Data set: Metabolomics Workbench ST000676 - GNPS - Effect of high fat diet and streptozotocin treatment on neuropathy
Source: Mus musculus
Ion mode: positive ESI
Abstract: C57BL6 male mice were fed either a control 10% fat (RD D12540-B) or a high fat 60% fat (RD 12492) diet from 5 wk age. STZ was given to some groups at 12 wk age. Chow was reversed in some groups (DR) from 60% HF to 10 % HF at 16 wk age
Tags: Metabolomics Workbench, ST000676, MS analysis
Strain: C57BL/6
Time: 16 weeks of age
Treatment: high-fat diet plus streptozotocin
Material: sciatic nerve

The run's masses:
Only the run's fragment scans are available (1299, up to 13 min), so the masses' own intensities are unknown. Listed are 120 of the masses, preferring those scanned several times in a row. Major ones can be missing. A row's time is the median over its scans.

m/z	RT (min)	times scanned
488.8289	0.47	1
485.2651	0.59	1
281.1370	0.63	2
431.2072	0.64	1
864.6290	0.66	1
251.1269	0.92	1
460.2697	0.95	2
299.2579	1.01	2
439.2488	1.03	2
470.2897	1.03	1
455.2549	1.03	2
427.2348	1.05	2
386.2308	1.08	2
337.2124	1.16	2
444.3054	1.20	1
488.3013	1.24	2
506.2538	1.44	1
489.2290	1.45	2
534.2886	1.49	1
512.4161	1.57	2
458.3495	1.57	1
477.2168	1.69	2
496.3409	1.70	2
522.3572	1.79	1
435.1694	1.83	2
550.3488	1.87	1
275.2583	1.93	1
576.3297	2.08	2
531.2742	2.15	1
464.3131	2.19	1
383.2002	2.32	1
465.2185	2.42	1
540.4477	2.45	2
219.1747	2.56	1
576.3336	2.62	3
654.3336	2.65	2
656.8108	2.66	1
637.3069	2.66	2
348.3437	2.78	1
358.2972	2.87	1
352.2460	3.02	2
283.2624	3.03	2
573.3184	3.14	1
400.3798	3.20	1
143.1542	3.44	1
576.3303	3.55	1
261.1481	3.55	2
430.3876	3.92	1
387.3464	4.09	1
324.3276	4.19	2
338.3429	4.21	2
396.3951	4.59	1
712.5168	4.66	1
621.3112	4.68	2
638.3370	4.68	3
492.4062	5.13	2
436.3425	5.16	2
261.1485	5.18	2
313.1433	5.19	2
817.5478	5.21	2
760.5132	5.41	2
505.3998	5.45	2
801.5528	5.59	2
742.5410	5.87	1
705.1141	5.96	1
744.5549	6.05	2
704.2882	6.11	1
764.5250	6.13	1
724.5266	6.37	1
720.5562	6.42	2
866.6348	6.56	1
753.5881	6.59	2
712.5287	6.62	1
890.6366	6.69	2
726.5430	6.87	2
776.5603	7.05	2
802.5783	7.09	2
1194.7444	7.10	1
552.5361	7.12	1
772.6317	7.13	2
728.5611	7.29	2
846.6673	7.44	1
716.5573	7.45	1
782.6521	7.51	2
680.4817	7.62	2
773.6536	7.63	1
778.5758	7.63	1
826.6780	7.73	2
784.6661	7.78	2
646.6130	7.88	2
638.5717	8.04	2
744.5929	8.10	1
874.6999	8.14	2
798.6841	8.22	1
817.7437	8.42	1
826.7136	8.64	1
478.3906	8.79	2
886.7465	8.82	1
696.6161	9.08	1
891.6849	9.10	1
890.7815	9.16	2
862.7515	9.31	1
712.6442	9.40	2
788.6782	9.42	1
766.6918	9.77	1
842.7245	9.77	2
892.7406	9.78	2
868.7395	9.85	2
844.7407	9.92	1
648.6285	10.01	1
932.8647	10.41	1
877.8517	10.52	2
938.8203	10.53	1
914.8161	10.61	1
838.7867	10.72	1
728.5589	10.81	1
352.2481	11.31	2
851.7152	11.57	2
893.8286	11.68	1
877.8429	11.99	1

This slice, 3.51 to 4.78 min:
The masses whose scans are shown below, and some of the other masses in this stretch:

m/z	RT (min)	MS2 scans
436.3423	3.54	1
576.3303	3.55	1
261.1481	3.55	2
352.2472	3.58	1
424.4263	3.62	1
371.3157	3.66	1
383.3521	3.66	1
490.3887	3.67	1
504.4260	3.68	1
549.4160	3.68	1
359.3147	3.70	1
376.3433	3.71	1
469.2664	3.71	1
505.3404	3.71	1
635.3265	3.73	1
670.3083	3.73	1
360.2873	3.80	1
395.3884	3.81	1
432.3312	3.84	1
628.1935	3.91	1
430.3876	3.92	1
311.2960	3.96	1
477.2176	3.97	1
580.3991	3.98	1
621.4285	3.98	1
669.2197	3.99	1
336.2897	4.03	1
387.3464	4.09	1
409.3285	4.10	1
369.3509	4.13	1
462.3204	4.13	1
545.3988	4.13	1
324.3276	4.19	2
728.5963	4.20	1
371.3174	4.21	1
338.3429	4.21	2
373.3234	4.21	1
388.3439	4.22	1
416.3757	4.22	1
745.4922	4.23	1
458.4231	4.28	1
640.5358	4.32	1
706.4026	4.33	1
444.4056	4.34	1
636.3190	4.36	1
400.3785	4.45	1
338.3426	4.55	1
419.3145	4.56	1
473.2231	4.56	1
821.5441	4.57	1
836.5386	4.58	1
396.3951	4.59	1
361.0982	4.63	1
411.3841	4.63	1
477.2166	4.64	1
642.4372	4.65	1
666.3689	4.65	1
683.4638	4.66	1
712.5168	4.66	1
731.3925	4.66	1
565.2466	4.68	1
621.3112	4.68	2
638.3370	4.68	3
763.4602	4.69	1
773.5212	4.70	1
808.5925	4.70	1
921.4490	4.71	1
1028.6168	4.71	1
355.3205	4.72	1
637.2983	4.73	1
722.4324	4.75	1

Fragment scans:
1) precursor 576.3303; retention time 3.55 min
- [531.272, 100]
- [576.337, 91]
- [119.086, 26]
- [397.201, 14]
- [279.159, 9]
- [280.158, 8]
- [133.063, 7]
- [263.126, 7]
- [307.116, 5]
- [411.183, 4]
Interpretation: Precursor loses C2H7N to 531.272. By mass alone: 119.086 C9H11+.

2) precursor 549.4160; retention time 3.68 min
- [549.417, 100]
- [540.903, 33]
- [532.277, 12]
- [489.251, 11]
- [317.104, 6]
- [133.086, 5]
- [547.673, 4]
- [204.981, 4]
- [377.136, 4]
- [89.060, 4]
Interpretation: By mass alone: 133.086 C6H13O3+, 89.060 C4H9O2+.

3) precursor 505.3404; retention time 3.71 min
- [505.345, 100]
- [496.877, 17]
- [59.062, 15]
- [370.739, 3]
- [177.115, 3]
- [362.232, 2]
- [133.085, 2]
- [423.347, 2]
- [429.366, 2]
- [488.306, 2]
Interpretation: Unknown.

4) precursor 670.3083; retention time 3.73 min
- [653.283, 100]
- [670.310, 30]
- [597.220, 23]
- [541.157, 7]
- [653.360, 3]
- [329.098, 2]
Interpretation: Unassigned.

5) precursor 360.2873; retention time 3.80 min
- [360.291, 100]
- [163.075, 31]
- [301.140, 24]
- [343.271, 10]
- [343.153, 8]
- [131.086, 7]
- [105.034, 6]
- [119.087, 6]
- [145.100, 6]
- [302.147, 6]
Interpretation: Unknown.

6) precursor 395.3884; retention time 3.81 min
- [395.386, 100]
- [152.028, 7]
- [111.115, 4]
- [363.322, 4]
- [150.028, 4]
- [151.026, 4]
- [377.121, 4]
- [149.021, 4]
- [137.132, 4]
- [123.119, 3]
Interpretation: Best ion formula, uncertain: C26H51O2+. A better scan would help confirm this.

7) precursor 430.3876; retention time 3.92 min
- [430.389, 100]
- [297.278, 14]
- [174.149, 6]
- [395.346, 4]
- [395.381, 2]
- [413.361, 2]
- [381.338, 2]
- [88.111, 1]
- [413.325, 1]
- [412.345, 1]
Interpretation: Best ion formula, uncertain: C25H52NO4+. A better scan would help confirm this. Estimated probability 0.76.
Assigned peaks:
- 174.149: C9H20NO2+
- 297.278: C19H37O2+
- 381.338: C24H45O3+
- 413.361: C25H49O4+ (loss of NH3)
- 430.389: C25H52NO4+ precursor

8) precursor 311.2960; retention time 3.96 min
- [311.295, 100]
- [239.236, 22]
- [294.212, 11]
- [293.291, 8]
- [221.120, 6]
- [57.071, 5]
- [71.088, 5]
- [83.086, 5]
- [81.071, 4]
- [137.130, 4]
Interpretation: Best ion formula, uncertain: C20H39O2+.

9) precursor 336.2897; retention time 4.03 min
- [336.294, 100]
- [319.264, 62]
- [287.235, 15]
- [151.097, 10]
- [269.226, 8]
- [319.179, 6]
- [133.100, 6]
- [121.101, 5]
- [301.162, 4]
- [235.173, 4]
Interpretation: Formula candidates: C21H38NO2+ 0.85. If C21H38NO2+: assigned ions: 319.264 C21H35O2+, 287.235 C20H31O+, 269.226 C20H29+, 133.100 C10H13+, 121.101 C9H13+.

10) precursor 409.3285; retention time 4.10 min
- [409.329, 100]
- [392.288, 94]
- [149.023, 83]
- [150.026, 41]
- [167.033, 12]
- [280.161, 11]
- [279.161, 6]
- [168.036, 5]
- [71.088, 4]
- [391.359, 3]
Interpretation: Best ion formula, uncertain: C23H46NaO4+. This ion alone may not settle the call.

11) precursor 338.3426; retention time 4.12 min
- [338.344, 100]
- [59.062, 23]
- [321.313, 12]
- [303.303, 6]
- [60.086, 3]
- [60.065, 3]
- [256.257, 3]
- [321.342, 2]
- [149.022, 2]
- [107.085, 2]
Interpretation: Precursor loses H2O + NH3 to 303.303. By mass alone: 107.085 C8H11+.

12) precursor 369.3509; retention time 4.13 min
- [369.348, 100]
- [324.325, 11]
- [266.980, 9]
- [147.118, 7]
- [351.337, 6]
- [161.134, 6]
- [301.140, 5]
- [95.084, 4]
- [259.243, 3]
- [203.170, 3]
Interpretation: Unassigned.

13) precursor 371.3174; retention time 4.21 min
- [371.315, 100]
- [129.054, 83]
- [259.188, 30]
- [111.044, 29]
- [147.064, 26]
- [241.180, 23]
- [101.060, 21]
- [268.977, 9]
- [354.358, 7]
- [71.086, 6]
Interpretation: Neutral formula C22H42O4 ([M+H]+); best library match Di(2-ethylhexyl) adipate, SMILES CCCCC(CC)COC(=O)CCCCC(=O)OCC(CC)CCCC.
Assigned peaks:
- 71.086: C5H11+
- 101.060: C5H9O2+
- 111.044: C6H7O2+
- 129.054: C6H9O3+
- 241.180: C14H25O3+
- 371.315: C22H43O4+ precursor

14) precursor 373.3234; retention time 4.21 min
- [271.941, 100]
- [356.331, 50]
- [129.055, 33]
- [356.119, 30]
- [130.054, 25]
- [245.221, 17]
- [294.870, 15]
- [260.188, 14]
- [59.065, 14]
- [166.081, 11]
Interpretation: By mass alone: 129.055 C6H9O3+.

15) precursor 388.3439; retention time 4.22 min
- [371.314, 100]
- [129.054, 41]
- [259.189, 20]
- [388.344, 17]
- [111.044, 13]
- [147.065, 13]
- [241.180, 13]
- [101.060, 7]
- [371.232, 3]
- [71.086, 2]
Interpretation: Elutes with scan 13, and the two masses fit one molecule, C22H42O4, as [M+H]+ there and [M+NH4]+ here. Likely Di(2-ethylhexyl) adipate, CCCCC(CC)COC(=O)CCCCC(=O)OCC(CC)CCCC (C22H42O4, [M+NH4]+). Estimated probability 0.85. Class: Fatty Acyls.
Assigned peaks:
- 101.060: C5H9O2+
- 111.044: C6H7O2+
- 129.054: C6H9O3+
- 147.065: C6H11O4+
- 259.189: C14H27O4+
- 371.314: C22H43O4+ (loss of NH3)
- 388.344: C22H46NO4+ precursor
Ranked candidates for C22H42O4 [M+NH4]+:
- Di(2-ethylhexyl) adipate, CCCCC(CC)COC(=O)CCCCC(=O)OCC(CC)CCCC, p=0.85
- Dioctyl adipate, CCCCCCCCOC(=O)CCCCC(=O)OCCCCCCCC, p=0.07
- something else, p=0.08

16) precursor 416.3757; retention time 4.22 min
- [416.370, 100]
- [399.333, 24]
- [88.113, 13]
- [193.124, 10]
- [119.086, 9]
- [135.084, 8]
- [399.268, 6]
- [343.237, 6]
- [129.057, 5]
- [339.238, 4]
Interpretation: By mass alone: 119.086 C9H11+, 88.113 C5H14N+.

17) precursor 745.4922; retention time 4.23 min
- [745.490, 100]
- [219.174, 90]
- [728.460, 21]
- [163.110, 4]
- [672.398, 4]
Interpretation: Tentatively CC(C)(C)c1cc(Cn2c(=O)n(Cc3cc(C(C)(C)C)c(O)c(C(C)(C)C)c3)c(=O)n(Cc3cc(C(C)(C)C)c(O)c(C(C)(C)C)c3)c2=O)ccc1O (C44H61N3O6, [M+NH4]+). Estimated probability 0.67.
Assigned peaks:
- 219.174: C15H23O+
- 672.398: C40H54N3O6+ (loss of C4H11N)
- 728.460: C44H62N3O6+ (loss of NH3)
- 745.490: C44H65N4O6+ precursor
Ranked candidates for C44H61N3O6 [M+NH4]+:
- CC(C)(C)c1cc(Cn2c(=O)n(Cc3cc(C(C)(C)C)c(O)c(C(C)(C)C)c3)c(=O)n(Cc3cc(C(C)(C)C)c(O)c(C(C)(C)C)c3)c2=O)ccc1O, p=0.67
- something else, p=0.33

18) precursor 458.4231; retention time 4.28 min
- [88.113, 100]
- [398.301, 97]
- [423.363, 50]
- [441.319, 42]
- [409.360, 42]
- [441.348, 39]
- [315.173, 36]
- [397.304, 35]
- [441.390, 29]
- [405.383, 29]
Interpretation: By mass alone: 88.113 C5H14N+.

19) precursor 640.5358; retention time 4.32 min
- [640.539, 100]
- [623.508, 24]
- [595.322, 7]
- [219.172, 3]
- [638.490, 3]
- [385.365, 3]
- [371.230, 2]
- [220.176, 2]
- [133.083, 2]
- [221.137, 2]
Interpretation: Tentatively CCCCCCCCCCCCCCCCCCOCCOCCOCCOCCOCCOCCOCCOCCO or a related isomer (C34H70O9, [M+NH4]+). Estimated probability 0.50.
Assigned peaks:
- 623.508: C34H71O9+ (loss of NH3)
- 640.539: C34H74NO9+ precursor
Ranked candidates for C34H70O9 [M+NH4]+:
- CCCCCCCCCCCCCCCCCCOCCOCCOCCOCCOCCOCCOCCOCCO, p=0.40
- something else, p=0.60

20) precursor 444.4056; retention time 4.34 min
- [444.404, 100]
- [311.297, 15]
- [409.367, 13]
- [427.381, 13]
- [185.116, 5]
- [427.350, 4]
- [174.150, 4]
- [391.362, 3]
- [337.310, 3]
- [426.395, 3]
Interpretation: Best ion formula, uncertain: C26H54NO4+. A better scan would help confirm this.

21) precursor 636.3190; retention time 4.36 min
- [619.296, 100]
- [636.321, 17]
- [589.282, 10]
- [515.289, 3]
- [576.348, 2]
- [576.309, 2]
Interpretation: Formula candidates: C38H46F3NO2P+ 0.12; C33H50NO9S+ 0.09; C36H47ClN3O5+ 0.09.

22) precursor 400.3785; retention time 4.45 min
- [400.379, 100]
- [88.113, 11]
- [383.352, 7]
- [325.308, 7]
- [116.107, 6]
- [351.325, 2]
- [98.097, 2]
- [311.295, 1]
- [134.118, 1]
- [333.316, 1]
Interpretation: Ion C24H50NO3+, likely [M+H]+ of C24H49NO3; structure open. Estimated probability 0.92. Class: Fatty Acyls.
Assigned peaks:
- 88.113: C5H14N+
- 116.107: C6H14NO+
- 134.118: C6H16NO2+
- 311.295: C20H39O2+ (loss of C4H11NO)
- 325.308: C21H41O2+ (loss of C3H9NO)
- 333.316: C23H41O+
- 351.325: C23H43O2+
- 383.352: C24H47O3+ (loss of NH3)
- 400.379: C24H50NO3+ precursor

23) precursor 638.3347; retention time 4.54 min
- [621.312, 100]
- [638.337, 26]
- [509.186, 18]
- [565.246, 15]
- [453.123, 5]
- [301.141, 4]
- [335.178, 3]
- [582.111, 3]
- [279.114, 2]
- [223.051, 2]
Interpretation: Best ion formula, uncertain: C33H54NO7P2+. Estimated probability 0.59.
Assigned peaks:
- 453.123: C21H27O7P2+
- 509.186: C25H35O7P2+
- 565.246: C29H43O7P2+ (loss of C4H11N)
- 621.312: C33H51O7P2+ (loss of NH3)
- 638.337: C33H54NO7P2+ precursor
Ranked candidates for C33H50O7P2 [M+NH4]+:
- CC(C)(C)c1ccc(OP2OCC3(CO2)COP(=O)(Oc2ccc(C(C)(C)C)cc2C(C)(C)C)OC3)c(C(C)(C)C)c1, p=0.39
- something else, p=0.61

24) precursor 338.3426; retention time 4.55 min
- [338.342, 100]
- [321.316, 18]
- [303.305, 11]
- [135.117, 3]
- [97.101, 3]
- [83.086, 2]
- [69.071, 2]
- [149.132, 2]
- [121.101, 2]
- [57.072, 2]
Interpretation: Ion formula C22H44NO+; adduct and structure open. Estimated probability 1.00.
Assigned peaks:
- 83.086: C6H11+
- 97.101: C7H13+
- 121.101: C9H13+
- 135.117: C10H15+
- 149.132: C11H17+
- 303.305: C22H39+ (loss of H2O + NH3)
- 321.316: C22H41O+ (loss of NH3)
- 338.342: C22H44NO+ precursor

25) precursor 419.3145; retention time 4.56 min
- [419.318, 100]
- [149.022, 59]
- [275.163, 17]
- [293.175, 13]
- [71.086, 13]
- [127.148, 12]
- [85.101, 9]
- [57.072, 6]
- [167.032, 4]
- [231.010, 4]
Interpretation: [M+H]+ of C26H42O4; probably Diisononyl phthalate, CC(C)CCCCCCOC(=O)c1ccccc1C(=O)OCCCCCCC(C)C or a near isomer. Estimated probability 0.74. Class: Benzene and substituted derivatives.
Assigned peaks:
- 71.086: C5H11+
- 85.101: C6H13+
- 127.148: C9H19+
- 149.022: C8H5O3+
- 275.163: C17H23O3+
- 293.175: C17H25O4+
- 419.318: C26H43O4+ precursor

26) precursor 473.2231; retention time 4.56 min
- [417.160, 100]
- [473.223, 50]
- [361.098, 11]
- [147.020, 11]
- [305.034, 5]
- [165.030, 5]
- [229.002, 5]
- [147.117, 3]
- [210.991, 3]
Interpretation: Precursor loses C4H8 to 417.160. Formula candidates: C23H39O6P2+ 0.18.

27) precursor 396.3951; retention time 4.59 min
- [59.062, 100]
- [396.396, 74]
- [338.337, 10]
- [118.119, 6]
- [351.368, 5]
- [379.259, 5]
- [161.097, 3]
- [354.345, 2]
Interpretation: Best ion formula, uncertain: C24H50N3O+. This ion alone may not settle the call. Much of the strong signal is not assigned to this ion.

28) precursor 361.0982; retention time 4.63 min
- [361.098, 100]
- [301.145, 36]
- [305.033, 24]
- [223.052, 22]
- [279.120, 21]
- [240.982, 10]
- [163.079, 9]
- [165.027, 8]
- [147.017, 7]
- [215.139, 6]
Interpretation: Best ion formula, uncertain: C22H18O3P+. Possibly formed in the source.

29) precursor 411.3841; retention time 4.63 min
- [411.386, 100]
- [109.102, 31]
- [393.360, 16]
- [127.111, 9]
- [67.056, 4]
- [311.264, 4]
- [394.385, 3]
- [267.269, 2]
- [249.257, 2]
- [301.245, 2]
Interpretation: Ion formula C26H51O3+; adduct and structure open. A better scan would help confirm this.

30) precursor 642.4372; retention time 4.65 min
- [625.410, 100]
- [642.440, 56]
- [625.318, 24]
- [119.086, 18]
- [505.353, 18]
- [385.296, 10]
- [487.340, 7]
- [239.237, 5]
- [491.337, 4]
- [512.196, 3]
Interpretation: Precursor loses NH3 to 625.410. Formula candidates: C38H60NO7+ 0.86. If C38H60NO7+: assigned product ions: 625.410 C38H57O7+, 505.353 C30H49O6+, 491.337 C29H47O6+, 487.340 C30H47O5+, 385.296 C22H41O5+, 239.237 C16H31O+, 119.086 C9H11+.

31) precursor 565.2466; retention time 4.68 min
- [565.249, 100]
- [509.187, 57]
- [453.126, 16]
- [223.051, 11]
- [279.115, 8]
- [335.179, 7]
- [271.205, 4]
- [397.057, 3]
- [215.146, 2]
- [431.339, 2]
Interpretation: Best ion formula, uncertain: C29H43O7P2+. Estimated probability 0.58.
Assigned peaks:
- 223.051: C11H12O3P+
- 271.205: C19H27O+
- 509.187: C25H35O7P2+ (loss of C4H8)
- 565.249: C29H43O7P2+ precursor

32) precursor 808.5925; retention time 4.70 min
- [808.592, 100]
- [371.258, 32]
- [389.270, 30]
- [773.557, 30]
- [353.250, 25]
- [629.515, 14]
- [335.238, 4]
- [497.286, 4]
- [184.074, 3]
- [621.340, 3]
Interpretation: Best ion formula, uncertain: C46H82NO10+. Estimated probability 0.80.
Assigned peaks:
- 335.238: C24H31O+
- 371.258: C24H35O3+
- 389.270: C24H37O4+
- 629.515: C40H69O5+
- 773.557: C46H77O9+ (loss of H2O + NH3)
- 808.592: C46H82NO10+ precursor

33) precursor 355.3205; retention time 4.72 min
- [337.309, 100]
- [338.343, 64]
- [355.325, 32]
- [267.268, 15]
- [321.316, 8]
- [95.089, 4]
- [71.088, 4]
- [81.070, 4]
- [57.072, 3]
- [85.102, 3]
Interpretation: Best ion formula, uncertain: C22H43O3+. Estimated probability 0.58.
Assigned peaks:
- 267.268: C18H35O+ (loss of C4H8O2)
- 337.309: C22H41O2+ (loss of H2O)
Ranked candidates for C22H42O3 [M+H]+:
- 4-hydroxybut-2-enyl octadecanoate, CCCCCCCCCCCCCCCCCC(=O)OCC=CCO, p=0.10
- something else, p=0.90

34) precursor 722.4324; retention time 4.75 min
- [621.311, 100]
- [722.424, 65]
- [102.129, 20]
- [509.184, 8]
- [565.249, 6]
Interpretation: Formula candidates: C35H64NO14+ 0.50. If C35H64NO14+: peaks explained: 621.311 C29H49O14+, 565.249 C25H41O14+, 509.184 C21H33O14+.

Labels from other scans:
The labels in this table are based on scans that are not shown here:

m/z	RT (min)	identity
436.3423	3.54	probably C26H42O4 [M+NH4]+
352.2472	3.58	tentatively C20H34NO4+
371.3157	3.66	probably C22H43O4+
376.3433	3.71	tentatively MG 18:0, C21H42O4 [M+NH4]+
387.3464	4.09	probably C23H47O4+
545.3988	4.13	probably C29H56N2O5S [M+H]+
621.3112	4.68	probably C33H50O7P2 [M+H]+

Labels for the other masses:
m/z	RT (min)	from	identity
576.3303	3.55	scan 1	unlabelled
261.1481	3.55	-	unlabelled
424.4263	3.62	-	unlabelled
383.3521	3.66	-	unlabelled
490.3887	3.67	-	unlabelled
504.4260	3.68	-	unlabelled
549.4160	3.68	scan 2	unlabelled
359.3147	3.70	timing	probably [M+H]+ of the molecule that gives 376.3433 (tentatively MG 18:0)
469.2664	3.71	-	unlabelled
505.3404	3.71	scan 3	unlabelled
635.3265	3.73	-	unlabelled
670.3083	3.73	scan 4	unlabelled
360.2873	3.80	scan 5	unlabelled
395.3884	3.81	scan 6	tentatively C26H51O2+
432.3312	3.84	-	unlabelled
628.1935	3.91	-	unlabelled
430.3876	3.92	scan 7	tentatively C25H52NO4+
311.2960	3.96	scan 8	tentatively C20H39O2+
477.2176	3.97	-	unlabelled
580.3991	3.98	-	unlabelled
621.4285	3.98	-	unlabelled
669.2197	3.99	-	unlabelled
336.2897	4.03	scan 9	unlabelled
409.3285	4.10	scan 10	tentatively C23H46NaO4+
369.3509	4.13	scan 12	unlabelled
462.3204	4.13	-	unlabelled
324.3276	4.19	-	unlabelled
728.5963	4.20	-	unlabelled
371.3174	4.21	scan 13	putatively Di(2-ethylhexyl) adipate, C22H42O4 [M+H]+, usually a lab contaminant
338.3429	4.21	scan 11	unlabelled
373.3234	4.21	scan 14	unlabelled
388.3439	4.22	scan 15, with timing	probably [M+NH4]+ of the molecule that gives 371.3174 (putatively Di(2-ethylhexyl) adipate), usually a lab contaminant
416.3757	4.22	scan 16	unlabelled
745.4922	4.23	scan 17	tentatively CC(C)(C)c1cc(Cn2c(=O)n(Cc3cc(C(C)(C)C)c(O)c(C(C)(C)C)c3)c(=O)n(Cc3cc(C(C)(C)C)c(O)c(C(C)(C)C)c3)c2=O)ccc1O, C44H61N3O6 [M+NH4]+, usually a lab contaminant
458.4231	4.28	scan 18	unlabelled
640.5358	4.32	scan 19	tentatively CCCCCCCCCCCCCCCCCCOCCOCCOCCOCCOCCOCCOCCOCCO or an isomer, C34H70O9 [M+NH4]+, usually a lab contaminant
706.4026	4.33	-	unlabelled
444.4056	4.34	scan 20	tentatively C26H54NO4+
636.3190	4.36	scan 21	unlabelled
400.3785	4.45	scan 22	probably C24H49NO3 [M+H]+
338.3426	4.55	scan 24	C22H44NO+
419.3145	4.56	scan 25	likely Diisononyl phthalate or an isomer, C26H42O4 [M+H]+, usually a lab contaminant
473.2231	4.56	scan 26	unlabelled
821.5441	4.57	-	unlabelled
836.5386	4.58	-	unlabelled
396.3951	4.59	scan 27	tentatively C24H50N3O+ (the spectrum may be mixed)
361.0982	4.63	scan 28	tentatively C22H18O3P+
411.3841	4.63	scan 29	probably C26H51O3+
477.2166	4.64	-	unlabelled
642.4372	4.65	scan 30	unlabelled
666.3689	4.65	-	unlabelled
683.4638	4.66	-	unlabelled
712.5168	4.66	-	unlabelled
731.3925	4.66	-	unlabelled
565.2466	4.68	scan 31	tentatively C29H43O7P2+
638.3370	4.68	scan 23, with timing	probably [M+NH4]+ of the molecule that gives 621.3112 (C33H50O7P2)
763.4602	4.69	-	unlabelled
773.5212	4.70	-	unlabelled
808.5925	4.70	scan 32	tentatively C46H82NO10+
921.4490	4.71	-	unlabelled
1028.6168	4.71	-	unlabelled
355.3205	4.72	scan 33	tentatively C22H43O3+
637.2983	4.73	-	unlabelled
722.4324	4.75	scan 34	unlabelled

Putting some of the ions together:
- At 3.71 min, 2 masses probably come from one molecule, tentatively MG 18:0 (C21H42O4): 376.3433 [M+NH4]+ and 359.3147 [M+H]+.
- At 4.21 min, 2 masses probably come from one molecule, putatively Di(2-ethylhexyl) adipate (C22H42O4), usually a lab contaminant: 371.3174 [M+H]+ and 388.3439 [M+NH4]+.
- At 4.68 min, 2 masses probably come from one molecule, C33H50O7P2: 621.3112 [M+H]+ and 638.3370 [M+NH4]+.